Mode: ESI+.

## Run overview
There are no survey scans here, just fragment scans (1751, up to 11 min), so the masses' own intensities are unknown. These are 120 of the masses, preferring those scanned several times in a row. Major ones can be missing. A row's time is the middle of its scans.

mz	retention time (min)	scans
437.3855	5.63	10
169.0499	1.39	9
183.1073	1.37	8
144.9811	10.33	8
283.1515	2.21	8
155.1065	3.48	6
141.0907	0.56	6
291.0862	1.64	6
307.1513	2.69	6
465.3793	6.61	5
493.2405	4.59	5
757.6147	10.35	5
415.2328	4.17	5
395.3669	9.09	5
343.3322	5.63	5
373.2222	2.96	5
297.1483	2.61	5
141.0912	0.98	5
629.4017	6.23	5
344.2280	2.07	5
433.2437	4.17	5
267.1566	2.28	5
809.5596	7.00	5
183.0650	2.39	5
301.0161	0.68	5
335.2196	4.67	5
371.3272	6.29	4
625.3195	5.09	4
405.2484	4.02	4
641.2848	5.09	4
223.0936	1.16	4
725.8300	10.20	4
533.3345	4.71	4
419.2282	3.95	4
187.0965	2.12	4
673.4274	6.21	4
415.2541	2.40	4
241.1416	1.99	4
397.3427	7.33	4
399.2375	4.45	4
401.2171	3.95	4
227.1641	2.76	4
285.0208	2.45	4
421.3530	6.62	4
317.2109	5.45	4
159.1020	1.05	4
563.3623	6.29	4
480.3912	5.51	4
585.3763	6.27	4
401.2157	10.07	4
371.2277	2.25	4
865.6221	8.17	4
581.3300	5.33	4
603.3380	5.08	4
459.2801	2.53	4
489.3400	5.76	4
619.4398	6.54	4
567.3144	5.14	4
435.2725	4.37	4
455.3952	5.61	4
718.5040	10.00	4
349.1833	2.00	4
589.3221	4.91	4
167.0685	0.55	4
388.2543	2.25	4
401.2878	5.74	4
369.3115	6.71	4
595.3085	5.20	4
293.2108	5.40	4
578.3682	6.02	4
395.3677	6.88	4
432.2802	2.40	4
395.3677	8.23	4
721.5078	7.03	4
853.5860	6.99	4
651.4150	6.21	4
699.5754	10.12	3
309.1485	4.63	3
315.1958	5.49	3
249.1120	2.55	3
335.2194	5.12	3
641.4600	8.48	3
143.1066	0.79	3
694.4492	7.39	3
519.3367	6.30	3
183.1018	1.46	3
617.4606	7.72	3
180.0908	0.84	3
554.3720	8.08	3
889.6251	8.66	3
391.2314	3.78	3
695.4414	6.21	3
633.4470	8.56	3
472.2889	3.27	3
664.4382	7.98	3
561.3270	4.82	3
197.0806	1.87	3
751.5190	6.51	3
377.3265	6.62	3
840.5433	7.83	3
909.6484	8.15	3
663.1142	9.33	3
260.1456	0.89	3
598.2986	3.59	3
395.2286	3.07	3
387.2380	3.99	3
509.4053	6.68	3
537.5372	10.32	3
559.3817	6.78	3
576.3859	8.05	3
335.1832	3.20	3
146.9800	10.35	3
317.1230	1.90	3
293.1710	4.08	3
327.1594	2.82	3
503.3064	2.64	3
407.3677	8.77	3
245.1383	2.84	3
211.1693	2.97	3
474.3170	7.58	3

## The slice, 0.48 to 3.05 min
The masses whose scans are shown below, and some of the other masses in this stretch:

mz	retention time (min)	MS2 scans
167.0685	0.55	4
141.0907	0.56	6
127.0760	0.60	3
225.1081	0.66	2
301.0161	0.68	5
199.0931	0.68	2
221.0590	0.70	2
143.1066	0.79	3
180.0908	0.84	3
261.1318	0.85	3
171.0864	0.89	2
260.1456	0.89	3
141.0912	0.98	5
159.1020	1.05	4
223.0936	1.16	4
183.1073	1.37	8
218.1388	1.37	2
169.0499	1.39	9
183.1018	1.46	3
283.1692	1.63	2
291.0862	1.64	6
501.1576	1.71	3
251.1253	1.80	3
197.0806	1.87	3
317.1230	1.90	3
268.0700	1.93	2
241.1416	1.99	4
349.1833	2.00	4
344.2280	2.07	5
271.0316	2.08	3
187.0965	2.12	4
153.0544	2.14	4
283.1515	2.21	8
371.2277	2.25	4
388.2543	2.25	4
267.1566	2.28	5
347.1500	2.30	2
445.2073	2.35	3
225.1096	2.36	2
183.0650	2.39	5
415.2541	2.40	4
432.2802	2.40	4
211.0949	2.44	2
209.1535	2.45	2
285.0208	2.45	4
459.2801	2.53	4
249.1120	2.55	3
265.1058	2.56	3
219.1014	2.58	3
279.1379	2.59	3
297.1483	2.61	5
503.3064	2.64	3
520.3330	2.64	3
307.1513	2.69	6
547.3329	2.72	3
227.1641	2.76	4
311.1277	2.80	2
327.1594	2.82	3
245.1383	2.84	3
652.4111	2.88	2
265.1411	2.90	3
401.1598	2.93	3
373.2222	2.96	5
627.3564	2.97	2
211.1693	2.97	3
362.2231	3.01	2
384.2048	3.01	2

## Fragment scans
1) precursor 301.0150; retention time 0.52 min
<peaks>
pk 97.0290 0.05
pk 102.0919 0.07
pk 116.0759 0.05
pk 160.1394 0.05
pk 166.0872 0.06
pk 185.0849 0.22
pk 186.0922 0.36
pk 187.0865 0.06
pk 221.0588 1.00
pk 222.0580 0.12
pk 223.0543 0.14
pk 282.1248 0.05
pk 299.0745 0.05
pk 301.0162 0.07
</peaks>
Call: Precursor loses SO3 to 221.0588. By mass alone: 97.0290 C5H5O2+.

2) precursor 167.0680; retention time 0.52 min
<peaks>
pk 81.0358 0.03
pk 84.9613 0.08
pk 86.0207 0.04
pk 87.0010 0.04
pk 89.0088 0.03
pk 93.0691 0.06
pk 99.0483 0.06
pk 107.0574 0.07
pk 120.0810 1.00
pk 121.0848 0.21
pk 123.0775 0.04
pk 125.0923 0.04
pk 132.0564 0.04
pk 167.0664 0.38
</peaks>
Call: By mass alone: 93.0691 C7H9+.

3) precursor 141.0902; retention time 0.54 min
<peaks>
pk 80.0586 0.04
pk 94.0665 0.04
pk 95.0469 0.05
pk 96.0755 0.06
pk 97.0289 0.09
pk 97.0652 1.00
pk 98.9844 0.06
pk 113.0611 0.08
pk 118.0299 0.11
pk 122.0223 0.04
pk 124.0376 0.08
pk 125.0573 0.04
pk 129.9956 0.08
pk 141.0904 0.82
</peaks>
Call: Composition C8H13O2+; not identified further. This scan alone may not settle the call. (p = 0.96).
Assigned peaks: 97.0289 = C5H5O2+ loss of C3H8; 97.0652 = C6H9O+ loss of C2H4O; 141.0904 = C8H13O2+ (precursor)

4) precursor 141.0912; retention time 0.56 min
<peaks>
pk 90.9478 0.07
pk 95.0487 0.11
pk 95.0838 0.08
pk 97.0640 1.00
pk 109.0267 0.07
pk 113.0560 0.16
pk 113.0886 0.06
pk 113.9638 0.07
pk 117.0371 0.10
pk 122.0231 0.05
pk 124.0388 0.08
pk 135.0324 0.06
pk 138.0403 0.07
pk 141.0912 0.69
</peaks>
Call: Composition C8H13O2+; not identified further. This scan alone may not settle the call. (p = 0.97).
Assigned peaks: 95.0487 = C6H7O+ loss of C2H6O; 97.0640 = C6H9O+ loss of C2H4O; 141.0912 = C8H13O2+ (precursor)

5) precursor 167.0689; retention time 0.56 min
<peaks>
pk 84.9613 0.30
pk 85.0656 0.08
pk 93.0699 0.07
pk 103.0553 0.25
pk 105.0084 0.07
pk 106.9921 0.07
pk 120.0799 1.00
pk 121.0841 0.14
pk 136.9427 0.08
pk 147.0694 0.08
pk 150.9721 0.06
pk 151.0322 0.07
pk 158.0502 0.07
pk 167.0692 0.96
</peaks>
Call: By mass alone: 93.0699 C7H9+.

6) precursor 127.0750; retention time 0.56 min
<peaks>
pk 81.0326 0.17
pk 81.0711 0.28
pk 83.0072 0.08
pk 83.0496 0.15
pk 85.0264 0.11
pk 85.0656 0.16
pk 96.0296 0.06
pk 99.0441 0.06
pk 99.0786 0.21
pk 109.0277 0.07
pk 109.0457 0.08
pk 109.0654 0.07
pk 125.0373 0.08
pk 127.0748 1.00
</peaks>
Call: Composition C7H11O2+; not identified further. This scan alone may not settle the call.

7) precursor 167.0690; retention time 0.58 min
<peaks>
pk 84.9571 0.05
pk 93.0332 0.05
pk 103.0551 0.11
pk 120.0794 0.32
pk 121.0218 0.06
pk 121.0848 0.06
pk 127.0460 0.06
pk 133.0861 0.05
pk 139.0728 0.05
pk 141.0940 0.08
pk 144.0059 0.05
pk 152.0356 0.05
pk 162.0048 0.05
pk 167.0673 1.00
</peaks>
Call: Precursor loses CO to 139.0728. By mass alone: 93.0332 C6H5O+.

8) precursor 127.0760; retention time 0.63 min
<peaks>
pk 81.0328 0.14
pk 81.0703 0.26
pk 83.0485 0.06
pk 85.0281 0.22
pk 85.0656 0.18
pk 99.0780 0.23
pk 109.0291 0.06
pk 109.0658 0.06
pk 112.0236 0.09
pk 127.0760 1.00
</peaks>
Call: Likely formula C7H10O2 ([M+H]+, ion C7H11O2+). (p = 0.81).
Assigned peaks: 81.0328 = C5H5O+ loss of C2H6O; 81.0703 = C6H9+ loss of CH2O2; 83.0485 = C5H7O+ loss of C2H4O; 85.0281 = C4H5O2+ loss of C3H6; 85.0656 = C5H9O+ loss of C2H2O; 127.0760 = C7H11O2+ (precursor)
Structure candidates for C7H10O2 [M+H]+, most likely first: CC1CC(C)C(=O)C1=O 0.20; 1-cyclopropyl-3-hydroxy-2-methylprop-2-en-1-one, CC(=CO)C(=O)C1CC1 0.06; 4-methylidene-2-prop-1-en-2-yl-1,3-dioxolane, C=C1COC(C(=C)C)O1 0.05; none of these 0.69

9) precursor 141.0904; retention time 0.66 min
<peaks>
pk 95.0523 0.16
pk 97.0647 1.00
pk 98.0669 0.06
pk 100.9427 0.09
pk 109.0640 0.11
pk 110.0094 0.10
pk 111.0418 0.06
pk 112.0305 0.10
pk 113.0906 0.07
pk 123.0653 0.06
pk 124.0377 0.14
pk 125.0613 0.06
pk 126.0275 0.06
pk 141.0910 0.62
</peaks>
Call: Tentative composition C8H13O2+. (p = 0.62).
Assigned peaks: 97.0647 = C6H9O+ loss of C2H4O; 109.0640 = C7H9O+ loss of CH4O; 141.0910 = C8H13O2+ (precursor)

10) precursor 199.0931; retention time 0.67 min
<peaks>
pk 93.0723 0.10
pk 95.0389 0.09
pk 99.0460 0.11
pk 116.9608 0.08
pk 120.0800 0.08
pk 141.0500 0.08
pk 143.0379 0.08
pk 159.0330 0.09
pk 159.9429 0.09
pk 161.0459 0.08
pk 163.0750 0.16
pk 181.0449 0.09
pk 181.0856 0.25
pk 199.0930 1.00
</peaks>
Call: By mass alone: 120.0800 C8H10N+.

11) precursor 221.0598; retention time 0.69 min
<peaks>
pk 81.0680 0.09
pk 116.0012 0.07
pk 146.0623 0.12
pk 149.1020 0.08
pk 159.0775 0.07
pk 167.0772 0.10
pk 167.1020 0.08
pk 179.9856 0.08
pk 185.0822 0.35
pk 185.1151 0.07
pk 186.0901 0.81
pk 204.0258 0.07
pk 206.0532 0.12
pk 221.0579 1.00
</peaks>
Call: Likely formula C10H9ClN4 ([M+H]+, ion C10H10ClN4+). This scan alone may not settle the call. (p = 0.86).
Assigned peaks: 116.0012 = C3H3ClN3+; 185.0822 = C10H9N4+ loss of HCl; 186.0901 = C10H10N4+•; 221.0579 = C10H10ClN4+ (precursor)
Structure candidates for C10H9ClN4 [M+H]+, most likely first: 4-N-(6-chloropyridazin-3-yl)benzene-1,4-diamine, Nc1ccc(Nc2ccc(Cl)nn2)cc1 0.23; 4-N-(5-chloropyrimidin-2-yl)benzene-1,4-diamine, Nc1ccc(Nc2ncc(Cl)cn2)cc1 0.03; Nc1ccc(Nc2nccc(Cl)n2)cc1 (in silico) 0.03; none of these 0.71

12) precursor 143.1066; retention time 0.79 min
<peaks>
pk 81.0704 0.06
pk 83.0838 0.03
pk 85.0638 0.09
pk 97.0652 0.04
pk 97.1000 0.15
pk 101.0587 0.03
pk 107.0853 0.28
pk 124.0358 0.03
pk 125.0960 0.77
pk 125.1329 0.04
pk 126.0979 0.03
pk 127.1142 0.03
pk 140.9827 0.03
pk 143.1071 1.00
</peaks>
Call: Likely formula C8H14O2 ([M+H]+, ion C8H15O2+). This scan alone may not settle the call. (p = 0.74).
Assigned peaks: 81.0704 = C6H9+ loss of C2H6O2; 85.0638 = C5H9O+ loss of C3H6O; 97.0652 = C6H9O+ loss of C2H6O; 97.1000 = C7H13+ loss of CH2O2; 107.0853 = C8H11+ loss of 2 H2O; 125.0960 = C8H13O+ loss of H2O; 143.1071 = C8H15O2+ (precursor)

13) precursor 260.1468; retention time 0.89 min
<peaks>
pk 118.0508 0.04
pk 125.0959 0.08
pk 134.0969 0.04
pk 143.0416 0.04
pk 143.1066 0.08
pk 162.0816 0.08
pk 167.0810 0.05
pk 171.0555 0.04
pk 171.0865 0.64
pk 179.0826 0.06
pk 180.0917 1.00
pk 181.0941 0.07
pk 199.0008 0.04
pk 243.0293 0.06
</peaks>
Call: Not annotated.

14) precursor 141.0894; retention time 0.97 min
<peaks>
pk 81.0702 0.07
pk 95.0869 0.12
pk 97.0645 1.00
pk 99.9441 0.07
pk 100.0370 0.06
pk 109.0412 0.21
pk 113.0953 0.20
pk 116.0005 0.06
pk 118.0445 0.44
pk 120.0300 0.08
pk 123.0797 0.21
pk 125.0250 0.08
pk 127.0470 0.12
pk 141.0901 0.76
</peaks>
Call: Likely formula C8H12O2 ([M+H]+, ion C8H13O2+). (p = 0.75).
Assigned peaks: 81.0702 = C6H9+ loss of C2H4O2; 97.0645 = C6H9O+ loss of C2H4O; 113.0953 = C7H13O+ loss of CO; 123.0797 = C8H11O+ loss of H2O; 141.0901 = C8H13O2+ (precursor)

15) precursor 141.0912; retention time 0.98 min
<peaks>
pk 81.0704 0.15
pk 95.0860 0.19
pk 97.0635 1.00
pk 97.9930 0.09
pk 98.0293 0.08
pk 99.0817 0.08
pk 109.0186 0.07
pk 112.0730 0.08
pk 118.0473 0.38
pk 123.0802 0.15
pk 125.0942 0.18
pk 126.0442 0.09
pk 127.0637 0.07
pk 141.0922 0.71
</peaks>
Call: Composition C8H13O2+; not identified further.

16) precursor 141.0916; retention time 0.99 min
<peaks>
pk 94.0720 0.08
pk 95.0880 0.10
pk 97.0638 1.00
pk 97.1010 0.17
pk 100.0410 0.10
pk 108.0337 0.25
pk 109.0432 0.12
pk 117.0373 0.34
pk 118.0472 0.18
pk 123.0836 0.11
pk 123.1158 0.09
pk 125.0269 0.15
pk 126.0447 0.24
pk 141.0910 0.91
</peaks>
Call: Composition C8H13O2+; not identified further. This scan alone may not settle the call.

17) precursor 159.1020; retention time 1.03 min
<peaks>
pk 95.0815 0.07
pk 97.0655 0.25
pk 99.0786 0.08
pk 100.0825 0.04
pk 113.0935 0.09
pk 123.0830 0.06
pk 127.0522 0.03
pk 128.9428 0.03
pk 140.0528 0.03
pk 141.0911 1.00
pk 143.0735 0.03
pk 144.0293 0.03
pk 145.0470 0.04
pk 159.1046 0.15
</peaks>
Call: Likely formula C8H14O3 ([M+H]+, ion C8H15O3+). This scan alone may not settle the call. (p = 0.92).
Assigned peaks: 97.0655 = C6H9O+ loss of C2H6O2; 141.0911 = C8H13O2+ loss of H2O

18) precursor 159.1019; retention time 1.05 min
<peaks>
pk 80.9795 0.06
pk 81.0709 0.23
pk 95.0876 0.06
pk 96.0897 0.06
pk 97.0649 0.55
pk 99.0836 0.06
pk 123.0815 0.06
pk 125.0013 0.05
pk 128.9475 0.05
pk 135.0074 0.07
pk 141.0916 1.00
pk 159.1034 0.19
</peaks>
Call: Likely formula C8H14O3 ([M+H]+, ion C8H15O3+). This scan alone may not settle the call. (p = 0.90).
Assigned peaks: 97.0649 = C6H9O+ loss of C2H6O2; 141.0916 = C8H13O2+ loss of H2O

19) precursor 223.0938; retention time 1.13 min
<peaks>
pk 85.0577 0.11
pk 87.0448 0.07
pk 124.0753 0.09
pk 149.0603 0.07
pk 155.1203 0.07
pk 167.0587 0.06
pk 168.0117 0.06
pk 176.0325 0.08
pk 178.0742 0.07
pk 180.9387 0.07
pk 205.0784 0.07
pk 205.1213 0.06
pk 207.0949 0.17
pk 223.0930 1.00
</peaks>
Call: Tentative composition C10H16NaO4+. This scan alone may not settle the call.

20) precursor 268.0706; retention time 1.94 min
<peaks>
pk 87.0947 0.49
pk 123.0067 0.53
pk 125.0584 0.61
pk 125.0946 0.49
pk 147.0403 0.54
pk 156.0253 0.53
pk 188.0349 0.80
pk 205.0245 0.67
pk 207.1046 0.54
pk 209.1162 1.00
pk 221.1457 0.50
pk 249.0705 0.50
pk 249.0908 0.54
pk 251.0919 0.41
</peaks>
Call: Not annotated.

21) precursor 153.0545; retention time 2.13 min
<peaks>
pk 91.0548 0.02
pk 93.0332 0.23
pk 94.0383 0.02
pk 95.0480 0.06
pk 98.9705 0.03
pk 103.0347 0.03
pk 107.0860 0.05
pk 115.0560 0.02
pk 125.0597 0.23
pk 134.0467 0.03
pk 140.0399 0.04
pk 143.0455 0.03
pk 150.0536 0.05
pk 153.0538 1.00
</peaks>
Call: Composition C8H9O3+; not identified further. (p = 1.00).
Assigned peaks: 91.0548 = C7H7+ loss of CH2O3; 93.0332 = C6H5O+ loss of C2H4O2; 95.0480 = C6H7O+ loss of C2H2O2; 125.0597 = C7H9O2+ loss of CO; 153.0538 = C8H9O3+ (precursor)
Structure candidates for C8H8O3 [M+H]+, most likely first: Vanillin, COc1cc(C=O)ccc1O 0.10; methyl 2-formylcyclopenta-2,4-diene-1-carboxylate, COC(=O)C1C=CC=C1C=O 0.04; 4-methoxy-3-methylcyclohexa-3,5-diene-1,2-dione, COC1=C(C)C(=O)C(=O)C=C1 0.04; none of these 0.82

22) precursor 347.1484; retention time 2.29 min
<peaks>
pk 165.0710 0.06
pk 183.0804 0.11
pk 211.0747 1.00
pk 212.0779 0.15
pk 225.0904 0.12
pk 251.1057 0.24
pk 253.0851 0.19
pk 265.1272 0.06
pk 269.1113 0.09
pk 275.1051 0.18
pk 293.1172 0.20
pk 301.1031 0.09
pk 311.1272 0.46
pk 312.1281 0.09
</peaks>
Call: Likely formula C19H22O6 ([M+H]+, ion C19H23O6+). (p = 0.93).
Assigned peaks: 183.0804 = C13H11O+; 211.0747 = C14H11O2+; 225.0904 = C15H13O2+; 251.1057 = C17H15O2+; 253.0851 = C16H13O3+; 275.1051 = C19H15O2+; 293.1172 = C19H17O3+ loss of 3 H2O; 311.1272 = C19H19O4+ loss of 2 H2O
Structure candidates for C19H22O6 [M+H]+, most likely first: Oc1ccc2cc1-c1cc(ccc1O)CC(O)C(O)CC(O)C(O)C2 0.35; Oc1ccc2cc1-c1cc(ccc1O)CC(O)C(O)C(O)CC(O)C2 0.11; none of these 0.54

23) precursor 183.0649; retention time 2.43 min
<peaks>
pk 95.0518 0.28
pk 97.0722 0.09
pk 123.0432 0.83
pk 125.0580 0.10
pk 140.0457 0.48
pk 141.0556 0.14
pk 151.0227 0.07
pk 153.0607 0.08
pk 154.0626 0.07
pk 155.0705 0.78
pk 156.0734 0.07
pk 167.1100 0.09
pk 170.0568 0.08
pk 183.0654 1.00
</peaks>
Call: Likely formula C9H10O4 ([M+H]+, ion C9H11O4+). This scan alone may not settle the call. (p = 0.84).
Assigned peaks: 123.0432 = C7H7O2+ loss of C2H4O2; 140.0457 = C7H8O3+•; 155.0705 = C8H11O3+ loss of CO; 170.0568 = C8H10O4+•; 183.0654 = C9H11O4+ (precursor)
Structure candidates for C9H10O4 [M+H]+, most likely first: Syringaldehyde, COc1cc(C=O)cc(OC)c1O 0.23; 4,5-dihydroxy-2-methoxy-3-methylbenzaldehyde, COc1c(C=O)cc(O)c(O)c1C 0.04; 5-methoxy-1,3-dihydroisobenzofuran-4,7-diol, COc1cc(O)c2c(c1O)COC2 0.03; 2-hydroxy-3,4-dimethoxybenzaldehyde, COc1ccc(C=O)c(O)c1OC 0.03; none of these 0.67

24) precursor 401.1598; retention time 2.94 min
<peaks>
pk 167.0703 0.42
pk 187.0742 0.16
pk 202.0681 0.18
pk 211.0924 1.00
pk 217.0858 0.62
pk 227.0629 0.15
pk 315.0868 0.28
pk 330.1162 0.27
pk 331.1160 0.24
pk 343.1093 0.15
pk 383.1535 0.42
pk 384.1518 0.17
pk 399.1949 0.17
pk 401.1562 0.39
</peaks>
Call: Tentative composition C22H25O7+.

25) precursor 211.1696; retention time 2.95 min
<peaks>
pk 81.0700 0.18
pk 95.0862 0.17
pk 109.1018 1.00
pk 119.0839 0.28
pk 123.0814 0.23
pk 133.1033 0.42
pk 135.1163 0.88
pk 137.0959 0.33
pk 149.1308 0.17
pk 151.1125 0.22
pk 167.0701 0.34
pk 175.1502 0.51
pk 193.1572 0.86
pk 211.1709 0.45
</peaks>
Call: Composition C13H23O2+; not identified further. This scan alone may not settle the call.

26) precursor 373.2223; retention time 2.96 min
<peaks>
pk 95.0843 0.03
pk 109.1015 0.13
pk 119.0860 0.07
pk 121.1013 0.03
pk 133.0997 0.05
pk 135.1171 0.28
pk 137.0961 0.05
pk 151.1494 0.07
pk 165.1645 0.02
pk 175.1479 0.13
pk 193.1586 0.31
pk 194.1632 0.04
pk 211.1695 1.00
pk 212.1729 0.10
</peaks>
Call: Tentatively CC1=C(CCC(C)OC2OC(CO)C(O)C(O)C2O)C(C)(C)CC(=O)C1 or a related isomer (C19H32O7, [M+H]+). (p = 0.56).
Assigned peaks: 109.1015 = C8H13+; 119.0860 = C9H11+; 135.1171 = C10H15+; 137.0961 = C9H13O+; 175.1479 = C13H19+; 193.1586 = C13H21O+; 211.1695 = C13H23O2+

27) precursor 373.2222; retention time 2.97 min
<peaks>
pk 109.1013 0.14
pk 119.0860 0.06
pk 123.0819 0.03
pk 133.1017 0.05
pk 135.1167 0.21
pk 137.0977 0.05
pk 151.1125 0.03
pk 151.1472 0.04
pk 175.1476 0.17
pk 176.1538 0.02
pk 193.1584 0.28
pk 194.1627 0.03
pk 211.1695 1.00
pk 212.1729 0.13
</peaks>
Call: Tentatively CC1=C(CCC(C)OC2OC(CO)C(O)C(O)C2O)C(C)(C)CC(=O)C1 or a related isomer (C19H32O7, [M+H]+). (p = 0.56). Class: Fatty Acyls.
Assigned peaks: 109.1013 = C8H13+; 119.0860 = C9H11+; 133.1017 = C10H13+; 135.1167 = C10H15+; 151.1472 = C11H19+; 175.1476 = C13H19+; 193.1584 = C13H21O+; 211.1695 = C13H23O2+

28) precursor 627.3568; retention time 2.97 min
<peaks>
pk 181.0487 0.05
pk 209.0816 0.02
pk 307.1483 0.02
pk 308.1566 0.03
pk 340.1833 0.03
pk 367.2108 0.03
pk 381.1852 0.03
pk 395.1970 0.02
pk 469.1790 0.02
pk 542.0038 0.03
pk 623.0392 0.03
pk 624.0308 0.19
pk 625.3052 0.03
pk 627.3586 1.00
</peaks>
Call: Tentative composition C27H56NaO14+. This ion alone may not settle the call.

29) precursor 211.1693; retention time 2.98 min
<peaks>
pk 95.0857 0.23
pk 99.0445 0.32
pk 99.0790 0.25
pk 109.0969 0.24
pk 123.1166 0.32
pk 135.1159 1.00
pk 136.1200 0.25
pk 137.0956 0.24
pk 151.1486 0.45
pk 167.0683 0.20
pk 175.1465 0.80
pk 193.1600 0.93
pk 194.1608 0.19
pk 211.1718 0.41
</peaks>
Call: Composition C13H23O2+; not identified further. This scan alone may not settle the call.

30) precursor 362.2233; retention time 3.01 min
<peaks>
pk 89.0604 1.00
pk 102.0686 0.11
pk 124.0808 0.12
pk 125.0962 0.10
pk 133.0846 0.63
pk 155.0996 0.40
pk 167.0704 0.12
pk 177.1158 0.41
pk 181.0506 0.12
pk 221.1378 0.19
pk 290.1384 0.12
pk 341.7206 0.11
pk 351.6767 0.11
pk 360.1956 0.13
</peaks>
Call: By mass alone: 125.0962 C8H13O+.

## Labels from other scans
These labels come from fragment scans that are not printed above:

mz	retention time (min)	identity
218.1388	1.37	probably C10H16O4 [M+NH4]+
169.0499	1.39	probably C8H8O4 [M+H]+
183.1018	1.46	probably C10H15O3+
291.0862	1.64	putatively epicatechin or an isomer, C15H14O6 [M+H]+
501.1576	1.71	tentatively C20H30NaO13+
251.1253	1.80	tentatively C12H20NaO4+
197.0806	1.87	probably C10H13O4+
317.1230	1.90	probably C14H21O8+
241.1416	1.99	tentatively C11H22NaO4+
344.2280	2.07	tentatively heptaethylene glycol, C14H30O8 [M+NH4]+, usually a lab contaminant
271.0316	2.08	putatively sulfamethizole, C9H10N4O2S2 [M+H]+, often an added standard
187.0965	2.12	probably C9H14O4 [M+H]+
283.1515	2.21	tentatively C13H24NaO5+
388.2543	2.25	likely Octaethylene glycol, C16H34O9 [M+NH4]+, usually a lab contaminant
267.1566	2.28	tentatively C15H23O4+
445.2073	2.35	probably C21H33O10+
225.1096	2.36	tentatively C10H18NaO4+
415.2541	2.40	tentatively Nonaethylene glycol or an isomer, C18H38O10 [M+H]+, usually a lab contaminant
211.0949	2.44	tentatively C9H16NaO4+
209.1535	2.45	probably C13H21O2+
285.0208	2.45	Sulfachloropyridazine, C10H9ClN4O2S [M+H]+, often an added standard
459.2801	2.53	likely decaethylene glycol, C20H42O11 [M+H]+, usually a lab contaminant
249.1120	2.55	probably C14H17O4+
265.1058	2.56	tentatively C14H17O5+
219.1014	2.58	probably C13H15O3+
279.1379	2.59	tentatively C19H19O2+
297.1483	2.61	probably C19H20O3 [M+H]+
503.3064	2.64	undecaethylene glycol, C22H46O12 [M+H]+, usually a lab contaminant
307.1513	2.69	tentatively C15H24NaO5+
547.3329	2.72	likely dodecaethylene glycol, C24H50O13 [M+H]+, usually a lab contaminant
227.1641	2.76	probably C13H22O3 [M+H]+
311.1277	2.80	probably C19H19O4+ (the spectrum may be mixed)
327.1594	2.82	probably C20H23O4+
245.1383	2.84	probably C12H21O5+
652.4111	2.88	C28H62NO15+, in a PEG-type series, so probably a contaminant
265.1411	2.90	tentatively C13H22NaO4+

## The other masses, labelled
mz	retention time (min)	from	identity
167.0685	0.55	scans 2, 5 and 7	no label
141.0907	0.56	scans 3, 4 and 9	probably C8H13O2+
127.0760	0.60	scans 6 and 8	probably C7H10O2 [M+H]+
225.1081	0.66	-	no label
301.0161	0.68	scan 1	no label
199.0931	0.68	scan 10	no label
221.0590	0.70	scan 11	probably C10H9ClN4 [M+H]+
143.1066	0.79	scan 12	probably C8H14O2 [M+H]+
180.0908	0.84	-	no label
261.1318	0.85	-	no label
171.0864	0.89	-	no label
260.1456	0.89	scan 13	no label
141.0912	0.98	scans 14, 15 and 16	probably C8H12O2 [M+H]+
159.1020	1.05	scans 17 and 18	probably C8H14O3 [M+H]+
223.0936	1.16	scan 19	tentatively C10H16NaO4+
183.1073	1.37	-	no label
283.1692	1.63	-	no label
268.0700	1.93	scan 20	no label
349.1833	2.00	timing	probably [M+Na]+ of the molecule that gives 344.2280 (tentatively heptaethylene glycol), usually a lab contaminant
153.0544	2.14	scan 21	C8H9O3+
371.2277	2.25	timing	probably [M+H]+ of the molecule that gives 388.2543 (likely Octaethylene glycol), usually a lab contaminant
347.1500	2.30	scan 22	probably C19H22O6 [M+H]+
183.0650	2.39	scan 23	probably C9H10O4 [M+H]+
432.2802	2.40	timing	probably [M+NH4]+ of the molecule that gives 415.2541 (tentatively Nonaethylene glycol or an isomer), usually a lab contaminant
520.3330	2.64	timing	probably [M+NH4]+ of the molecule that gives 503.3064 (undecaethylene glycol), usually a lab contaminant
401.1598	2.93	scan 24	tentatively C22H25O7+
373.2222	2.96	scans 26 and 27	tentatively CC1=C(CCC(C)OC2OC(CO)C(O)C(O)C2O)C(C)(C)CC(=O)C1 or an isomer, C19H32O7 [M+H]+
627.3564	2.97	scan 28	tentatively C27H56NaO14+
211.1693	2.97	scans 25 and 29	probably C13H23O2+
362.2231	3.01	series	probably an ethoxylated polymer, in a series with steps of C2H4O
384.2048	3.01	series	probably an ethoxylated polymer, in a series with steps of C2H4O

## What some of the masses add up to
- At 2.07 min, 2 masses probably come from one molecule, tentatively heptaethylene glycol (C14H30O8), usually a lab contaminant: 344.2280 [M+NH4]+ and 349.1833 [M+Na]+.
- At 2.25 min, 2 masses probably come from one molecule, likely Octaethylene glycol (C16H34O9), usually a lab contaminant: 388.2543 [M+NH4]+ and 371.2277 [M+H]+.
- At 2.40 min, 2 masses probably come from one molecule, tentatively Nonaethylene glycol or an isomer (C18H38O10), usually a lab contaminant: 415.2541 [M+H]+ and 432.2802 [M+NH4]+.
- At 2.64 min, 2 masses probably come from one molecule, undecaethylene glycol (C22H46O12), usually a lab contaminant: 503.3064 [M+H]+ and 520.3330 [M+NH4]+.